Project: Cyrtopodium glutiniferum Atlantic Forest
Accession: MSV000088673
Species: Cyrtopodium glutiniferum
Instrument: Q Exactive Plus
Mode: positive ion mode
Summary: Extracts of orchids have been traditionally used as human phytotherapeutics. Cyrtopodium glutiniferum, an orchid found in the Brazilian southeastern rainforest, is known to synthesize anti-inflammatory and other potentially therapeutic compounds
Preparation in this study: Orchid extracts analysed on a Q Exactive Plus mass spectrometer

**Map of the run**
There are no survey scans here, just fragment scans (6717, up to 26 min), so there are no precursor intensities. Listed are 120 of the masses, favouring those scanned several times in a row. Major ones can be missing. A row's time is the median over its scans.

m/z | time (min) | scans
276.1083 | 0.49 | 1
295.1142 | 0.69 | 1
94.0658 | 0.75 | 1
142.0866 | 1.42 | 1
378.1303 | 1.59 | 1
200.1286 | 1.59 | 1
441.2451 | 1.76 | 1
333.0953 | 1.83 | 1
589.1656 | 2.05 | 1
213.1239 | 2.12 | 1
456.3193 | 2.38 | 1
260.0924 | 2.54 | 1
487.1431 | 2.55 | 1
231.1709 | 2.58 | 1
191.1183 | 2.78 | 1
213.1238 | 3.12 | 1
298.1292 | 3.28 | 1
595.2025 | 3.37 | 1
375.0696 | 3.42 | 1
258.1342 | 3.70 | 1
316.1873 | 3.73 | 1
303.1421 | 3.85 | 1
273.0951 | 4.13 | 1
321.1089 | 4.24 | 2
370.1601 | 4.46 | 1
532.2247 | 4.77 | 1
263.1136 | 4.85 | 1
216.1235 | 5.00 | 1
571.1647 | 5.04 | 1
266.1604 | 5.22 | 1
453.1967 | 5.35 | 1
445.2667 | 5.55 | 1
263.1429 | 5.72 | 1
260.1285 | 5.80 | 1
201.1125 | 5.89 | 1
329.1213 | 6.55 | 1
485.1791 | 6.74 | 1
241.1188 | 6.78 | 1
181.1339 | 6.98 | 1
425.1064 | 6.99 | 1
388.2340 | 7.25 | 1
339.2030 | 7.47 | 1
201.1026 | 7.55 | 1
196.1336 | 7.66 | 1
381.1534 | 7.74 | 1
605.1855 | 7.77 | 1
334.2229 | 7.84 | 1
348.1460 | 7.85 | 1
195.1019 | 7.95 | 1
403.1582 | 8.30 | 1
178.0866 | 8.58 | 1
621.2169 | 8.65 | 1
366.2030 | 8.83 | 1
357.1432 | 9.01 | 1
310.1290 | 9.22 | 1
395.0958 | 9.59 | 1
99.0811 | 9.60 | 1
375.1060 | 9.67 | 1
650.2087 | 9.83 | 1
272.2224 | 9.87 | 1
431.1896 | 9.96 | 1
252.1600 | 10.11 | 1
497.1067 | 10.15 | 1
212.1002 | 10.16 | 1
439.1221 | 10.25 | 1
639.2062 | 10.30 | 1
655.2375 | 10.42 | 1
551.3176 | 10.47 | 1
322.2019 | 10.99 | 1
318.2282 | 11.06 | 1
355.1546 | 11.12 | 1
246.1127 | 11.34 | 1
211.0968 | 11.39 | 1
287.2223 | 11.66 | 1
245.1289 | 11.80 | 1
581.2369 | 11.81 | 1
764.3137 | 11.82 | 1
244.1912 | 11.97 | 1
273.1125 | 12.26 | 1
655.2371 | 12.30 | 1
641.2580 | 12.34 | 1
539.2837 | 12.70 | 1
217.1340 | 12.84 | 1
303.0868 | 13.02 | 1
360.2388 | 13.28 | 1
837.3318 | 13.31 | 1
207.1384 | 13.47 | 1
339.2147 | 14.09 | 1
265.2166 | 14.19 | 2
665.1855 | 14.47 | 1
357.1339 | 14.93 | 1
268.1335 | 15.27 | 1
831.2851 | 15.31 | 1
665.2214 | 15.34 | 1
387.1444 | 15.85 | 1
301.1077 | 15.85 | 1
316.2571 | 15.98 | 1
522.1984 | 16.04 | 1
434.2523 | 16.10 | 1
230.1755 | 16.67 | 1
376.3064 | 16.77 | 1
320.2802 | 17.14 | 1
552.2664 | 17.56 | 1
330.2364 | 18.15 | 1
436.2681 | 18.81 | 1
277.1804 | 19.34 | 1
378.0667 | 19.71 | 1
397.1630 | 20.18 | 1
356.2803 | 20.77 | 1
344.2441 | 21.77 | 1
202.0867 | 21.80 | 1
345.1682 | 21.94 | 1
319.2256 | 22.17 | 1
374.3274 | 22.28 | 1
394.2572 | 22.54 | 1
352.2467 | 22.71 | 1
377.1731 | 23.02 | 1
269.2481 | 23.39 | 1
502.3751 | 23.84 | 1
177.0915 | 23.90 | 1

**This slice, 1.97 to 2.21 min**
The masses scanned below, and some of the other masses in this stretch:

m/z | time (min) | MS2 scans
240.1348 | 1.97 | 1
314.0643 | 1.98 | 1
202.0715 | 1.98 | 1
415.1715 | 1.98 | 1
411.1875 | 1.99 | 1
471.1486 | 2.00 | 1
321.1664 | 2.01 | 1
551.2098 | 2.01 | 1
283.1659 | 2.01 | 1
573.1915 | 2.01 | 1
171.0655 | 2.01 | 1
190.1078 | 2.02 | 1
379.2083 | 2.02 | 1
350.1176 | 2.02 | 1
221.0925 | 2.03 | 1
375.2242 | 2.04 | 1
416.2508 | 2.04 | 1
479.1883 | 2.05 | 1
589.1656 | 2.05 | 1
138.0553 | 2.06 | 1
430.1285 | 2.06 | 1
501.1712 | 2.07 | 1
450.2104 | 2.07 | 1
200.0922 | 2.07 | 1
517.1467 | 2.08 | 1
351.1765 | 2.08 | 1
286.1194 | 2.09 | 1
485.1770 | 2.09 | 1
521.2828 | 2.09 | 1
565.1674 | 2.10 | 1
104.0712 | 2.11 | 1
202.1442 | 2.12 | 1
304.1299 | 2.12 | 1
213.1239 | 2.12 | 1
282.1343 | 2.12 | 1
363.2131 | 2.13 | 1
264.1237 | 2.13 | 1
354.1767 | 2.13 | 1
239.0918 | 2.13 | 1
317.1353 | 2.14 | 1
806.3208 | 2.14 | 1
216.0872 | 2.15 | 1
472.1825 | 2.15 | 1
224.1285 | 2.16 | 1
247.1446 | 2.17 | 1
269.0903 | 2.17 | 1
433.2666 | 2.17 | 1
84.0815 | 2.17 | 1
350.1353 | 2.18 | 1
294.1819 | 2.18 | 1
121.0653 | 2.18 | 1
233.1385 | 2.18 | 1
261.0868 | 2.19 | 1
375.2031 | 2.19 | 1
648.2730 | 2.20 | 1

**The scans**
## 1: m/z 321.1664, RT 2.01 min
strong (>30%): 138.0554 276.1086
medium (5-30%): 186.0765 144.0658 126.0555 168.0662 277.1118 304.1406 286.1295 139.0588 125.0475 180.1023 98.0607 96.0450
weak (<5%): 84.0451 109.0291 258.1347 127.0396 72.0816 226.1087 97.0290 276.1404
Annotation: Ion formula C13H25N2O7+; adduct and structure open. Likely class: Organooxygen compounds.
Fragment ions:
- 84.0451 C4H6NO+
- 96.0450 C5H6NO+
- 98.0607 C5H8NO+
- 109.0291 C6H5O2+
- 126.0555 C6H8NO2+ (loss of C7H17NO5)
- 138.0554 C7H8NO2+
- 144.0658 C6H10NO3+ (loss of C7H15NO4)
- 168.0662 C8H10NO3+
- 180.1023 C10H14NO2+
- 186.0765 C8H12NO4+ (loss of C5H13NO3)
- 258.1347 C12H20NO5+ (loss of CH5NO2)
- 276.1086 C11H18NO7+ (loss of C2H7N)
- 286.1295 C13H20NO6+ (loss of H2O + NH3)
- 304.1406 C13H22NO7+ (loss of NH3)

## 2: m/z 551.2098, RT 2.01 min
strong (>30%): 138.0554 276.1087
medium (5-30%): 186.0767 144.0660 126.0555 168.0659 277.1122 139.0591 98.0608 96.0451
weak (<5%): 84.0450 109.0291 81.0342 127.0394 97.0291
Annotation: Ion formula C22H35N2O14+; adduct and structure open.
Fragment ions:
- 84.0450 C4H6NO+
- 96.0451 C5H6NO+
- 98.0608 C5H8NO+
- 126.0555 C6H8NO2+
- 138.0554 C7H8NO2+
- 144.0660 C6H10NO3+
- 168.0659 C8H10NO3+
- 186.0767 C8H12NO4+
- 276.1087 C11H18NO7+

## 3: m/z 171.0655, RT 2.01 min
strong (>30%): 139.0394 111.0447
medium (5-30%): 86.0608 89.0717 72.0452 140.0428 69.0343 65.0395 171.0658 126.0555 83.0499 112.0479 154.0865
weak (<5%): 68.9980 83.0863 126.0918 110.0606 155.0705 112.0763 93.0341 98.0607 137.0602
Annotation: C8H11O4+; most likely C8H10O4 as [M+H]+. No structure assigned.
Fragment ions:
- 65.0395 C5H5+ (loss of C3H6O4)
- 68.9980 C3HO2+ (loss of C5H10O2)
- 69.0343 C4H5O+ (loss of C4H6O3)
- 83.0499 C5H7O+ (loss of C3H4O3)
- 83.0863 C6H11+ (loss of C2O4)
- 111.0447 C6H7O2+ (loss of C2H4O2)
- 139.0394 C7H7O3+ (loss of CH4O)
- 171.0658 C8H11O4+ (precursor)

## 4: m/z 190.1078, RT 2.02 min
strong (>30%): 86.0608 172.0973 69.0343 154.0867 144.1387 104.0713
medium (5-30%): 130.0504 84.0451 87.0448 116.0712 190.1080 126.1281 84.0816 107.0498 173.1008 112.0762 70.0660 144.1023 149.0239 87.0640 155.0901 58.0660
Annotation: Ion formula C8H16NO4+; adduct and structure open.
Fragment ions:
- 58.0660 C3H8N+ (loss of C5H8O4)
- 69.0343 C4H5O+ (loss of C4H11NO3)
- 70.0660 C4H8N+ (loss of C4H8O4)
- 84.0451 C4H6NO+ (loss of C4H10O3)
- 84.0816 C5H10N+ (loss of C3H6O4)
- 86.0608 C4H8NO+ (loss of C4H8O3)
- 87.0448 C4H7O2+ (loss of C4H9NO2)
- 104.0713 C4H10NO2+ (loss of C4H6O2)
- 107.0498 C7H7O+
- 112.0762 C6H10NO+ (loss of C2H6O3)
- 116.0712 C5H10NO2+ (loss of C3H6O2)
- 130.0504 C5H8NO3+ (loss of C3H8O)
- 144.1023 C7H14NO2+ (loss of CH2O2)
- 154.0867 C8H12NO2+ (loss of 2 H2O)
- 172.0973 C8H14NO3+ (loss of H2O)
- 190.1080 C8H16NO4+ (precursor)

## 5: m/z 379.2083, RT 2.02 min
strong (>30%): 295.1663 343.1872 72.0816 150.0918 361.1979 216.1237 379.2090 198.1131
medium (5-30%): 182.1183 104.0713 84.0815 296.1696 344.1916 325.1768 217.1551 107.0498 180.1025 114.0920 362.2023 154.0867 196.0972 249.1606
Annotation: C16H31N2O8+; most likely C16H30N2O8 as [M+H]+. No structure assigned. Likely class: Carboxylic acids and derivatives.
Fragment ions:
- 72.0816 C4H10N+
- 84.0815 C5H10N+
- 104.0713 C4H10NO2+
- 107.0498 C7H7O+
- 114.0920 C6H12NO+
- 150.0918 C9H12NO+
- 154.0867 C8H12NO2+
- 180.1025 C10H14NO2+
- 182.1183 C10H16NO2+ (loss of C6H15NO6)
- 196.0972 C10H14NO3+
- 198.1131 C10H16NO3+ (loss of C6H15NO5)
- 216.1237 C10H18NO4+ (loss of C6H13NO4)
- 217.1551 C10H21N2O3+ (loss of C6H10O5)
- 249.1606 C14H21N2O2+
- 295.1663 C15H23N2O4+
- 325.1768 C16H25N2O5+ (loss of 3 H2O)
- 379.2090 C16H31N2O8+ (precursor)
Chance of each structure for C16H30N2O8 [M+H]+:
- CC(C)C(NC(=O)C(NCC(=O)C(O)C(O)C(O)CO)C(C)C)C(=O)O (in silico) (12%)
- CC(C)C(NC(=O)C(NCC1(O)OC(CO)C(O)C1O)C(C)C)C(=O)O (in silico) (4%)
- none of these (84%)

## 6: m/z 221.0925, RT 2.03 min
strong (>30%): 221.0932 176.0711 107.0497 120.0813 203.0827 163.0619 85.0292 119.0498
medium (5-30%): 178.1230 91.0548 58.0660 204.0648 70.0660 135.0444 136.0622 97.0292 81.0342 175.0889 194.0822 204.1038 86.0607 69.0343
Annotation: Ion formula C11H13N2O3+; adduct and structure open.
Fragment ions:
- 58.0660 C3H8N+ (loss of C8H5NO3)
- 69.0343 C4H5O+ (loss of C7H8N2O2)
- 70.0660 C4H8N+ (loss of C7H5NO3)
- 81.0342 C5H5O+ (loss of C6H8N2O2)
- 85.0292 C4H5O2+ (loss of C7H8N2O)
- 86.0607 C4H8NO+ (loss of C7H5NO2)
- 91.0548 C7H7+ (loss of C4H6N2O3)
- 97.0292 C5H5O2+ (loss of C6H8N2O)
- 107.0497 C7H7O+ (loss of C4H6N2O2)
- 119.0498 C8H7O+ (loss of C3H6N2O2)
- 120.0813 C8H10N+ (loss of C3H3NO3)
- 135.0444 C8H7O2+ (loss of C3H6N2O)
- 176.0711 C10H10NO2+ (loss of CH3NO)
- 194.0822 C10H12NO3+ (loss of HCN)
- 203.0827 C11H11N2O2+ (loss of H2O)
- 221.0932 C11H13N2O3+ (precursor)

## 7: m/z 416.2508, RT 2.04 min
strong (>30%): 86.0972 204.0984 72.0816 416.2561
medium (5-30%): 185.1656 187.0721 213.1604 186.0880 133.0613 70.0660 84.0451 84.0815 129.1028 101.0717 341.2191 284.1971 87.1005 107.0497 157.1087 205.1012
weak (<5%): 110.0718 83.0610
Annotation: C18H34N5O6+; most likely C18H33N5O6 as [M+H]+. No structure assigned. Likely class: Polypeptides.
Fragment ions:
- 70.0660 C4H8N+
- 72.0816 C4H10N+
- 83.0610 C4H7N2+
- 84.0451 C4H6NO+
- 84.0815 C5H10N+
- 86.0972 C5H12N+
- 101.0717 C4H9N2O+
- 107.0497 C7H7O+
- 110.0718 C5H8N3+
- 129.1028 C6H13N2O+
- 133.0613 C4H9N2O3+
- 157.1087 C6H13N4O+
- 185.1656 C10H21N2O+
- 186.0880 C7H12N3O3+
- 187.0721 C7H11N2O4+
- 204.0984 C7H14N3O4+
- 213.1604 C11H21N2O2+
- 416.2561 C18H34N5O6+ (precursor)

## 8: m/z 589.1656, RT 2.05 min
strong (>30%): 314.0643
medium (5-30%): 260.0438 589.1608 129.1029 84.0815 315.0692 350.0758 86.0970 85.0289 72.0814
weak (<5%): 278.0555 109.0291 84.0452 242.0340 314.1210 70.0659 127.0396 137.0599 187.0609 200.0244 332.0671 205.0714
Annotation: Ion formula C22H34KN2O14+; adduct and structure open. Another ion of the same compound would help confirm this.
Fragment ions:
- 72.0814 C4H10N+
- 84.0815 C5H10N+
- 85.0289 C4H5O2+
- 86.0970 C5H12N+
- 109.0291 C6H5O2+
- 129.1029 C6H13N2O+
- 260.0438 C12H8N2O5+•
- 314.0643 C13H14O9+•
- 589.1608 C22H34KN2O14+ (precursor)

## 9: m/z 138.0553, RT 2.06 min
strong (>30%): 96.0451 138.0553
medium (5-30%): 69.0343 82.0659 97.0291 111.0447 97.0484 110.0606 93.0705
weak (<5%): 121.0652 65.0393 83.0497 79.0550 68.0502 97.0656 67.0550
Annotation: Ion formula C7H8NO2+; adduct and structure open.
Fragment ions:
- 69.0343 C4H5O+ (loss of C3H3NO)
- 82.0659 C5H8N+ (loss of C2O2)
- 96.0451 C5H6NO+ (loss of C2H2O)
- 97.0291 C5H5O2+ (loss of C2H3N)
- 110.0606 C6H8NO+ (loss of CO)
- 111.0447 C6H7O2+ (loss of HCN)
- 138.0553 C7H8NO2+ (precursor)

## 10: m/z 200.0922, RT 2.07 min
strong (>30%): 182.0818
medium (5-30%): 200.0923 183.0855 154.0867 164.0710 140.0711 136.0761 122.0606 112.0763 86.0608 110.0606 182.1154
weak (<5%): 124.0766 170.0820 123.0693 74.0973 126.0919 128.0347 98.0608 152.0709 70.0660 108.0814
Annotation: Ion formula C9H14NO4+; adduct and structure open.
Fragment ions:
- 86.0608 C4H8NO+ (loss of C5H6O3)
- 110.0606 C6H8NO+ (loss of C3H6O3)
- 112.0763 C6H10NO+ (loss of C3H4O3)
- 122.0606 C7H8NO+ (loss of C2H6O3)
- 124.0766 C7H10NO+ (loss of C2H4O3)
- 136.0761 C8H10NO+ (loss of CH2O2 + H2O)
- 140.0711 C7H10NO2+ (loss of C2H4O2)
- 154.0867 C8H12NO2+ (loss of CH2O2)
- 164.0710 C9H10NO2+ (loss of 2 H2O)
- 170.0820 C8H12NO3+ (loss of CH2O)
- 182.0818 C9H12NO3+ (loss of H2O)
- 200.0923 C9H14NO4+ (precursor)

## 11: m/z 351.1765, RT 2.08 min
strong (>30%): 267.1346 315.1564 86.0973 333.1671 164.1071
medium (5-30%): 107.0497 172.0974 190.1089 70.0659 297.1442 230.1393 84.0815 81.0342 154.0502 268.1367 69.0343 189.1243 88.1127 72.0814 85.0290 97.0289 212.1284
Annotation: C14H27N2O8+; most likely C14H26N2O8 as [M+H]+. No structure assigned. Likely class: Carboxylic acids and derivatives.
Fragment ions:
- 69.0343 C4H5O+
- 70.0659 C4H8N+
- 72.0814 C4H10N+
- 81.0342 C5H5O+
- 84.0815 C5H10N+
- 85.0290 C4H5O2+
- 86.0973 C5H12N+
- 88.1127 C5H14N+
- 97.0289 C5H5O2+
- 107.0497 C7H7O+
- 154.0502 C7H8NO3+
- 164.1071 C10H14NO+
- 172.0974 C8H14NO3+ (loss of C6H13NO5)
- 189.1243 C8H17N2O3+ (loss of C6H10O5)
- 190.1089 C8H16NO4+ (loss of C6H11NO4)
- 212.1284 C11H18NO3+ (loss of C3H9NO5)
- 230.1393 C11H20NO4+ (loss of C3H7NO4)
- 267.1346 C13H19N2O4+
- 315.1564 C14H23N2O6+ (loss of 2 H2O)
- 333.1671 C14H25N2O7+ (loss of H2O)
Chance of each structure for C14H26N2O8 [M+H]+:
- CC(C)CC(NCC(=O)C(O)C(O)C(O)CO)C(=O)NCC(=O)O (in silico) (10%)
- CC(C)CC(NC(C=O)C(O)C(O)C(O)CO)C(=O)NCC(=O)O (in silico) (3%)
- none of these (87%)

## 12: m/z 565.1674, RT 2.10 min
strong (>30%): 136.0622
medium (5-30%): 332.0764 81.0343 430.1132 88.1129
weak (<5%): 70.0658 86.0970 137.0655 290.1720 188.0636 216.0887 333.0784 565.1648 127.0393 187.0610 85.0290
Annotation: C20H26N10O8P+; most likely C20H25N10O8P as [M+H]+. No structure assigned. Likely class: Purine nucleotides.
Fragment ions:
- 70.0658 C4H8N+
- 81.0343 C5H5O+
- 86.0970 C5H12N+
- 88.1129 C5H14N+
- 136.0622 C5H6N5+
- 565.1648 C20H26N10O8P+ (precursor)
Chance of each structure for C20H25N10O8P [M+H]+:
- dApdA, Nc1ncnc2c1ncn2C1CC(O)C(COP(=O)(O)OC2CC(n3cnc4c(N)ncnc43)OC2CO)O1 (26%)
- Nc1ncnc2c1ncn2C1CC(O)C(COP(=O)(O)OCC2OC(n3cnc4c(N)ncnc43)CC2O)O1 (19%)
- none of these (55%)

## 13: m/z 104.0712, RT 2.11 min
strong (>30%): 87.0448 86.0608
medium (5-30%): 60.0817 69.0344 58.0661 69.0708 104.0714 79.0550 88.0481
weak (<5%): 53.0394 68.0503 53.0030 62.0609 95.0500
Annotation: C4H10NO2+; most likely C4H9NO2 as [M+H]+. No structure assigned.
Fragment ions:
- 58.0661 C3H8N+ (loss of CH2O2)
- 60.0817 C3H10N+ (loss of CO2)
- 69.0344 C4H5O+ (loss of H2O + NH3)
- 86.0608 C4H8NO+ (loss of H2O)
- 87.0448 C4H7O2+ (loss of NH3)
- 104.0714 C4H10NO2+ (precursor)
Chance of each structure for C4H9NO2 [M+H]+:
- gamma-Aminobutyric acid, NCCCC(=O)O (36%)
- none of these (64%)

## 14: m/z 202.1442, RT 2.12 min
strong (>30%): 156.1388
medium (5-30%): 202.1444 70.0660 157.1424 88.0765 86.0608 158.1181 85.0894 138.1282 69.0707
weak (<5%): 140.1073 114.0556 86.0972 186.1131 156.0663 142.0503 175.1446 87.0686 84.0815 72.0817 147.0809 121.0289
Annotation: C10H20NO3+; most likely C10H19NO3 as [M+H]+. No structure assigned. Likely class: Carboxylic acids and derivatives.
Fragment ions:
- 69.0707 C5H9+ (loss of C5H11NO3)
- 70.0660 C4H8N+ (loss of C6H12O3)
- 86.0608 C4H8NO+ (loss of C6H12O2)
- 86.0972 C5H12N+ (loss of C5H8O3)
- 88.0765 C4H10NO+ (loss of C6H10O2)
- 114.0556 C5H8NO2+ (loss of C5H12O)
- 138.1282 C9H16N+ (loss of CH2O2 + H2O)
- 140.1073 C8H14NO+ (loss of C2H6O2)
- 156.1388 C9H18NO+ (loss of CH2O2)
- 158.1181 C8H16NO2+ (loss of C2H4O)
- 186.1131 C9H16NO3+ (loss of CH4)
- 202.1444 C10H20NO3+ (precursor)
Chance of each structure for C10H19NO3 [M+H]+:
- CC(=O)C(C)NC(CC(C)C)C(=O)O (in silico) (8%)
- CCC(C)C(NC(C)C(C)=O)C(=O)O (in silico) (7%)
- none of these (85%)

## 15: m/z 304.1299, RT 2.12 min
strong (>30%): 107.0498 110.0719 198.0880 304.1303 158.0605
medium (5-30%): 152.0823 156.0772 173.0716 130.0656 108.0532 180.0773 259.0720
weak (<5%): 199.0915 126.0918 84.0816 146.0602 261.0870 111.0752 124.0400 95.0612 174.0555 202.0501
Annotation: C15H18N3O4+; most likely C15H17N3O4 as [M+H]+. No structure assigned. Likely class: Carboxylic acids and derivatives.
Fragment ions:
- 84.0816 C5H10N+
- 107.0498 C7H7O+ (loss of C8H11N3O3)
- 110.0719 C5H8N3+ (loss of C10H10O4)
- 126.0918 C7H12NO+ (loss of C8H6N2O3)
- 130.0656 C9H8N+ (loss of C6H10N2O4)
- 152.0823 C7H10N3O+ (loss of C8H8O3)
- 156.0772 C6H10N3O2+ (loss of C9H8O2)
- 158.0605 C10H8NO+ (loss of C5H10N2O3)
- 173.0716 C10H9N2O+ (loss of C5H9NO3)
- 180.0773 C8H10N3O2+ (loss of C7H8O2)
- 198.0880 C8H12N3O3+ (loss of C7H6O)
- 259.0720 C13H11N2O4+ (loss of C2H7N)
- 304.1303 C15H18N3O4+ (precursor)

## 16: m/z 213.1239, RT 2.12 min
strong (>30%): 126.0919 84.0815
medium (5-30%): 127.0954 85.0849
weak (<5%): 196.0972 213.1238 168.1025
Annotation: Ion formula C10H17N2O3+; adduct and structure open. Possibly formed in the source.
Fragment ions:
- 84.0815 C5H10N+ (loss of C5H7NO3)
- 126.0919 C7H12NO+ (loss of C3H5NO2)
- 213.1238 C10H17N2O3+ (precursor)

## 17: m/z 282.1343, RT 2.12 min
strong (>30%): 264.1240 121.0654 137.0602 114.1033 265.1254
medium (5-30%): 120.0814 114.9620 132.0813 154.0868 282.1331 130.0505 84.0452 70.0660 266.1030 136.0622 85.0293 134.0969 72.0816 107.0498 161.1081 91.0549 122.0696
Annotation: Ion formula C14H20NO5+; adduct and structure open.
Fragment ions:
- 70.0660 C4H8N+
- 72.0816 C4H10N+
- 84.0452 C4H6NO+ (loss of C10H14O4)
- 85.0293 C4H5O2+ (loss of C10H15NO3)
- 91.0549 C7H7+ (loss of C7H13NO5)
- 107.0498 C7H7O+ (loss of C7H13NO4)
- 120.0814 C8H10N+ (loss of C6H10O5)
- 121.0654 C8H9O+ (loss of C6H11NO4)
- 130.0505 C5H8NO3+ (loss of C9H12O2)
- 132.0813 C9H10N+ (loss of C5H10O5)
- 134.0969 C9H12N+ (loss of C5H8O5)
- 136.0622 C4H10NO4+ (loss of C10H10O)
- 137.0602 C8H9O2+ (loss of C6H11NO3)
- 154.0868 C8H12NO2+ (loss of C6H8O3)
- 264.1240 C14H18NO4+ (loss of H2O)
- 266.1030 C13H16NO5+ (loss of CH4)
- 282.1331 C14H20NO5+ (precursor)
Chance of each structure for C14H19NO5 [M+H]+:
- O=C(O)CCCC(NCCc1ccc(O)cc1)C(=O)O (10%)
- none of these (90%)

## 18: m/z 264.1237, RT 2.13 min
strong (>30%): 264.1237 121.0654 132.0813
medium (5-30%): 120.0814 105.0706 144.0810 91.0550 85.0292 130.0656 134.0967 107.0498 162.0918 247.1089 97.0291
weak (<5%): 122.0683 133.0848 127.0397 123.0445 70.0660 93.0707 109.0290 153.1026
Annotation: Ion formula C14H18NO4+; adduct and structure open.
Fragment ions:
- 70.0660 C4H8N+ (loss of C10H10O4)
- 85.0292 C4H5O2+ (loss of C10H13NO2)
- 91.0550 C7H7+ (loss of C7H11NO4)
- 93.0707 C7H9+ (loss of C7H9NO4)
- 97.0291 C5H5O2+ (loss of C9H13NO2)
- 105.0706 C8H9+ (loss of C6H9NO4)
- 107.0498 C7H7O+ (loss of C7H11NO3)
- 109.0290 C6H5O2+ (loss of C8H13NO2)
- 120.0814 C8H10N+ (loss of C6H8O4)
- 121.0654 C8H9O+ (loss of C6H9NO3)
- 123.0445 C7H7O2+ (loss of C7H11NO2)
- 127.0397 C6H7O3+ (loss of C8H11NO)
- 130.0656 C9H8N+ (loss of C5H10O4)
- 132.0813 C9H10N+ (loss of C5H8O4)
- 134.0967 C9H12N+ (loss of C5H6O4)
- 144.0810 C10H10N+ (loss of C4H8O4)
- 162.0918 C10H12NO+ (loss of C4H6O3)
- 264.1237 C14H18NO4+ (precursor)

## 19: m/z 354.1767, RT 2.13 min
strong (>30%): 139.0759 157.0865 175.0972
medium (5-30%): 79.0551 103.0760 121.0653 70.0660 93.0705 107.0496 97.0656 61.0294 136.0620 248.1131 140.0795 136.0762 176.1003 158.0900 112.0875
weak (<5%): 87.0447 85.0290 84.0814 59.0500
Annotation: C14H28NO9+; most likely C14H24O9 as [M+NH4]+. No structure assigned.
Fragment ions:
- 61.0294 C2H5O2+
- 79.0551 C6H7+
- 85.0290 C4H5O2+
- 87.0447 C4H7O2+
- 93.0705 C7H9+
- 97.0656 C6H9O+
- 103.0760 C5H11O2+
- 107.0496 C7H7O+
- 121.0653 C8H9O+
- 139.0759 C8H11O2+
- 157.0865 C8H13O3+ (loss of C6H15NO6)
- 175.0972 C8H15O4+ (loss of C6H13NO5)
Chance of each structure for C14H24O9 [M+NH4]+:
- O=C(O)CC1(O)CCC(OC2OC(CO)C(O)C(O)C2O)CC1 (in silico) (9%)
- O=C(O)CC1(OC2OC(CO)C(O)C(O)C2O)CCC(O)CC1 (9%)
- none of these (82%)

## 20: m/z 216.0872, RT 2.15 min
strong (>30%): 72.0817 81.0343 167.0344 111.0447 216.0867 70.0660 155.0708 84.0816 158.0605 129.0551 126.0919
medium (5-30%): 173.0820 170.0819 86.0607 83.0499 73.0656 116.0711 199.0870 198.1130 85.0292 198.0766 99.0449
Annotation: Ion formula C9H14NO5+; adduct and structure open.
Fragment ions:
- 70.0660 C4H8N+ (loss of C5H6O5)
- 72.0817 C4H10N+ (loss of C5H4O5)
- 73.0656 C4H9O+ (loss of C5H5NO4)
- 81.0343 C5H5O+ (loss of C4H9NO4)
- 83.0499 C5H7O+ (loss of C4H7NO4)
- 84.0816 C5H10N+ (loss of C4H4O5)
- 85.0292 C4H5O2+ (loss of C5H9NO3)
- 86.0607 C4H8NO+ (loss of C5H6O4)
- 99.0449 C5H7O2+ (loss of C4H7NO3)
- 111.0447 C6H7O2+ (loss of C3H7NO3)
- 116.0711 C5H10NO2+ (loss of C4H4O3)
- 126.0919 C7H12NO+ (loss of C2H2O4)
- 129.0551 C6H9O3+ (loss of C3H5NO2)
- 155.0708 C8H11O3+ (loss of CH3NO2)
- 167.0344 C8H7O4+
- 170.0819 C8H12NO3+ (loss of CH2O2)
- 173.0820 C8H13O4+ (loss of HNCO)
- 198.0766 C9H12NO4+ (loss of H2O)
- 216.0867 C9H14NO5+ (precursor)

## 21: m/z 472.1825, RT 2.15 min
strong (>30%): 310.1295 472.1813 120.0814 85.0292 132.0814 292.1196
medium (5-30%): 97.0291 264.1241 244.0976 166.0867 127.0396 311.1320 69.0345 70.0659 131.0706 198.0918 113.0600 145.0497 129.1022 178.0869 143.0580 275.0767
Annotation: Ion formula C21H30NO11+; adduct and structure open.
Fragment ions:
- 69.0345 C4H5O+
- 70.0659 C4H8N+
- 85.0292 C4H5O2+
- 97.0291 C5H5O2+
- 113.0600 C6H9O2+
- 120.0814 C8H10N+
- 127.0396 C6H7O3+
- 131.0706 C6H11O3+
- 132.0814 C9H10N+
- 145.0497 C6H9O4+
- 166.0867 C9H12NO2+
- 178.0869 C10H12NO2+
- 198.0918 C13H12NO+
- 244.0976 C14H14NO3+
- 264.1241 C14H18NO4+
- 292.1196 C15H18NO5+ (loss of C6H12O6)
- 310.1295 C15H20NO6+ (loss of C6H10O5)
- 472.1813 C21H30NO11+ (precursor)

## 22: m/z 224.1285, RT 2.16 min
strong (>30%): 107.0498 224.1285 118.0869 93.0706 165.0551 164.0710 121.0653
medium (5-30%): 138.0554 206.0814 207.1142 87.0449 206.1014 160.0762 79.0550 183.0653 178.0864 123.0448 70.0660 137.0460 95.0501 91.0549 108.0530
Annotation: Ion formula C12H18NO3+; adduct and structure open.
Fragment ions:
- 70.0660 C4H8N+ (loss of C8H10O3)
- 79.0550 C6H7+ (loss of C6H11NO3)
- 87.0449 C4H7O2+ (loss of C8H11NO)
- 91.0549 C7H7+ (loss of C5H11NO3)
- 93.0706 C7H9+ (loss of C5H9NO3)
- 95.0501 C6H7O+ (loss of C6H11NO2)
- 107.0498 C7H7O+ (loss of C5H11NO2)
- 118.0869 C5H12NO2+ (loss of C7H6O)
- 121.0653 C8H9O+ (loss of C4H9NO2)
- 123.0448 C7H7O2+ (loss of C5H11NO)
- 138.0554 C7H8NO2+ (loss of C5H10O)
- 160.0762 C10H10NO+
- 164.0710 C9H10NO2+ (loss of C3H8O)
- 165.0551 C9H9O3+ (loss of C3H9N)
- 178.0864 C10H12NO2+ (loss of C2H6O)
- 224.1285 C12H18NO3+ (precursor)

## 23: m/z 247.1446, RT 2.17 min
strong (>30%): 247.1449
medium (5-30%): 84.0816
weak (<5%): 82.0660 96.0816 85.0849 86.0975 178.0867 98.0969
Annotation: Ion formula C14H19N2O2+; adduct and structure open.
Fragment ions:
- 82.0660 C5H8N+ (loss of C9H11NO2)
- 84.0816 C5H10N+ (loss of C9H9NO2)
- 86.0975 C5H12N+ (loss of C9H7NO2)
- 96.0816 C6H10N+ (loss of C8H9NO2)
- 178.0867 C10H12NO2+ (loss of C4H7N)
- 247.1449 C14H19N2O2+ (precursor)

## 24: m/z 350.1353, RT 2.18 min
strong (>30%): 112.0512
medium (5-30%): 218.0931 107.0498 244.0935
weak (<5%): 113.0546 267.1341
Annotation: C16H20N3O6+; most likely C16H19N3O6 as [M+H]+. No structure assigned. Likely class: Pyrimidine nucleosides.
Fragment ions:
- 107.0498 C7H7O+
- 112.0512 C4H6N3O+
- 218.0931 C11H12N3O2+ (loss of C5H8O4)
- 244.0935 C9H14N3O5+ (loss of C7H6O)
Chance of each structure for C16H19N3O6 [M+H]+:
- O=c1nc(NCc2ccccc2O)ccn1C1OC(CO)C(O)C1O (in silico) (18%)
- none of these (82%)

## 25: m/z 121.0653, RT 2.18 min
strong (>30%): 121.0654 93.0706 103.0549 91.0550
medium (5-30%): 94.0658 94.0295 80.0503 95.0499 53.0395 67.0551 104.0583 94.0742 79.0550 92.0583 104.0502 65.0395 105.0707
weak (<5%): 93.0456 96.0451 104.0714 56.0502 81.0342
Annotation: Ion formula C8H9O+; adduct and structure open.
Fragment ions:
- 53.0395 C4H5+ (loss of C4H4O)
- 65.0395 C5H5+ (loss of C3H4O)
- 67.0551 C5H7+ (loss of C3H2O)
- 79.0550 C6H7+ (loss of C2H2O)
- 81.0342 C5H5O+ (loss of C3H4)
- 91.0550 C7H7+ (loss of CH2O)
- 93.0706 C7H9+ (loss of CO)
- 95.0499 C6H7O+ (loss of C2H2)
- 103.0549 C8H7+ (loss of H2O)
- 121.0654 C8H9O+ (precursor)

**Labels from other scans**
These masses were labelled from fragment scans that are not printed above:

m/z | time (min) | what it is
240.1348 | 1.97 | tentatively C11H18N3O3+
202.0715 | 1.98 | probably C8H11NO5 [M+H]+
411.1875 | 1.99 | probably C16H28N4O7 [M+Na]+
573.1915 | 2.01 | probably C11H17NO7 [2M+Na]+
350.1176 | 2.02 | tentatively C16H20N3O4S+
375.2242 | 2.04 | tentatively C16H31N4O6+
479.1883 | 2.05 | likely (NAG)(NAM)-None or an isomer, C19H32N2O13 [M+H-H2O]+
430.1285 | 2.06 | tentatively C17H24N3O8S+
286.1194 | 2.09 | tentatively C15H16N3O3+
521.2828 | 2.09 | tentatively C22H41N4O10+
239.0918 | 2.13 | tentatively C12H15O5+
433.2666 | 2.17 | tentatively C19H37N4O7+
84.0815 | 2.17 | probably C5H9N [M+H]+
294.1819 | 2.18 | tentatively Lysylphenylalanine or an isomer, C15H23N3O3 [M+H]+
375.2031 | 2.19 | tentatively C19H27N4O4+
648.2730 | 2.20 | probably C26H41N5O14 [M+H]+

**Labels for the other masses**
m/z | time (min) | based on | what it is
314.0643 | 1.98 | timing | probably [M+K]+ of the molecule that gives 573.1915 (C11H17NO7)
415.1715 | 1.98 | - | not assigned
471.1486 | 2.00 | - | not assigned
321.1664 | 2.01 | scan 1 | C13H25N2O7+
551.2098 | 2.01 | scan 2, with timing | probably [2M+H]+ of the molecule that gives 573.1915 (C11H17NO7)
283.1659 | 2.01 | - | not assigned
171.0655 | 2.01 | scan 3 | probably C8H10O4 [M+H]+
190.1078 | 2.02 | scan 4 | C8H16NO4+
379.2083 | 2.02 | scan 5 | probably C16H30N2O8 [M+H]+
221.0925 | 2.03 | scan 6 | C11H13N2O3+
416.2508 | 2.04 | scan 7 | probably C18H33N5O6 [M+H]+
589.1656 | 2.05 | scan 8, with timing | probably [2M+K]+ of the molecule that gives 573.1915 (C11H17NO7)
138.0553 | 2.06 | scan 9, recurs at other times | C7H8NO2+ (perhaps background, or a peak's tail)
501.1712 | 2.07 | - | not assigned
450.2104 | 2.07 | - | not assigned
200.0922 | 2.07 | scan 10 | C9H14NO4+
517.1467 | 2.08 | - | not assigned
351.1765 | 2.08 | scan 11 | probably C14H26N2O8 [M+H]+
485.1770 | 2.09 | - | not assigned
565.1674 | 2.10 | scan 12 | probably C20H25N10O8P [M+H]+
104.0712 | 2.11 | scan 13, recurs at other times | probably C4H9NO2 [M+H]+ (perhaps background, or a peak's tail)
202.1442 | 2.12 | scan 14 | probably C10H19NO3 [M+H]+
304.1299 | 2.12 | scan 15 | probably C15H17N3O4 [M+H]+
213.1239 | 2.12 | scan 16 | C10H17N2O3+
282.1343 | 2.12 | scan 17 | C14H20NO5+
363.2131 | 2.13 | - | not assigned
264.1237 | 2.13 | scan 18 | C14H18NO4+
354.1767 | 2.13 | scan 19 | probably C14H24O9 [M+NH4]+
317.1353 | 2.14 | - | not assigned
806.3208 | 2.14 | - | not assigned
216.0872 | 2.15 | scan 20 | C9H14NO5+
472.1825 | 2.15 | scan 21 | C21H30NO11+
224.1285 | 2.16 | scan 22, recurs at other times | C12H18NO3+ (perhaps background, or a peak's tail)
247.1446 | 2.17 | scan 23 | C14H19N2O2+
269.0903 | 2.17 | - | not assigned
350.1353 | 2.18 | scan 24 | probably C16H19N3O6 [M+H]+
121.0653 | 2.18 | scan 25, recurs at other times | C8H9O+ (perhaps background, or a peak's tail)
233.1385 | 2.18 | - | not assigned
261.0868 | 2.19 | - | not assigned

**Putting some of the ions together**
- At 2.01 min, 4 masses probably come from one molecule, C11H17NO7: 573.1915 [2M+Na]+, 314.0643 [M+K]+, 551.2098 [2M+H]+ and 589.1656 [2M+K]+.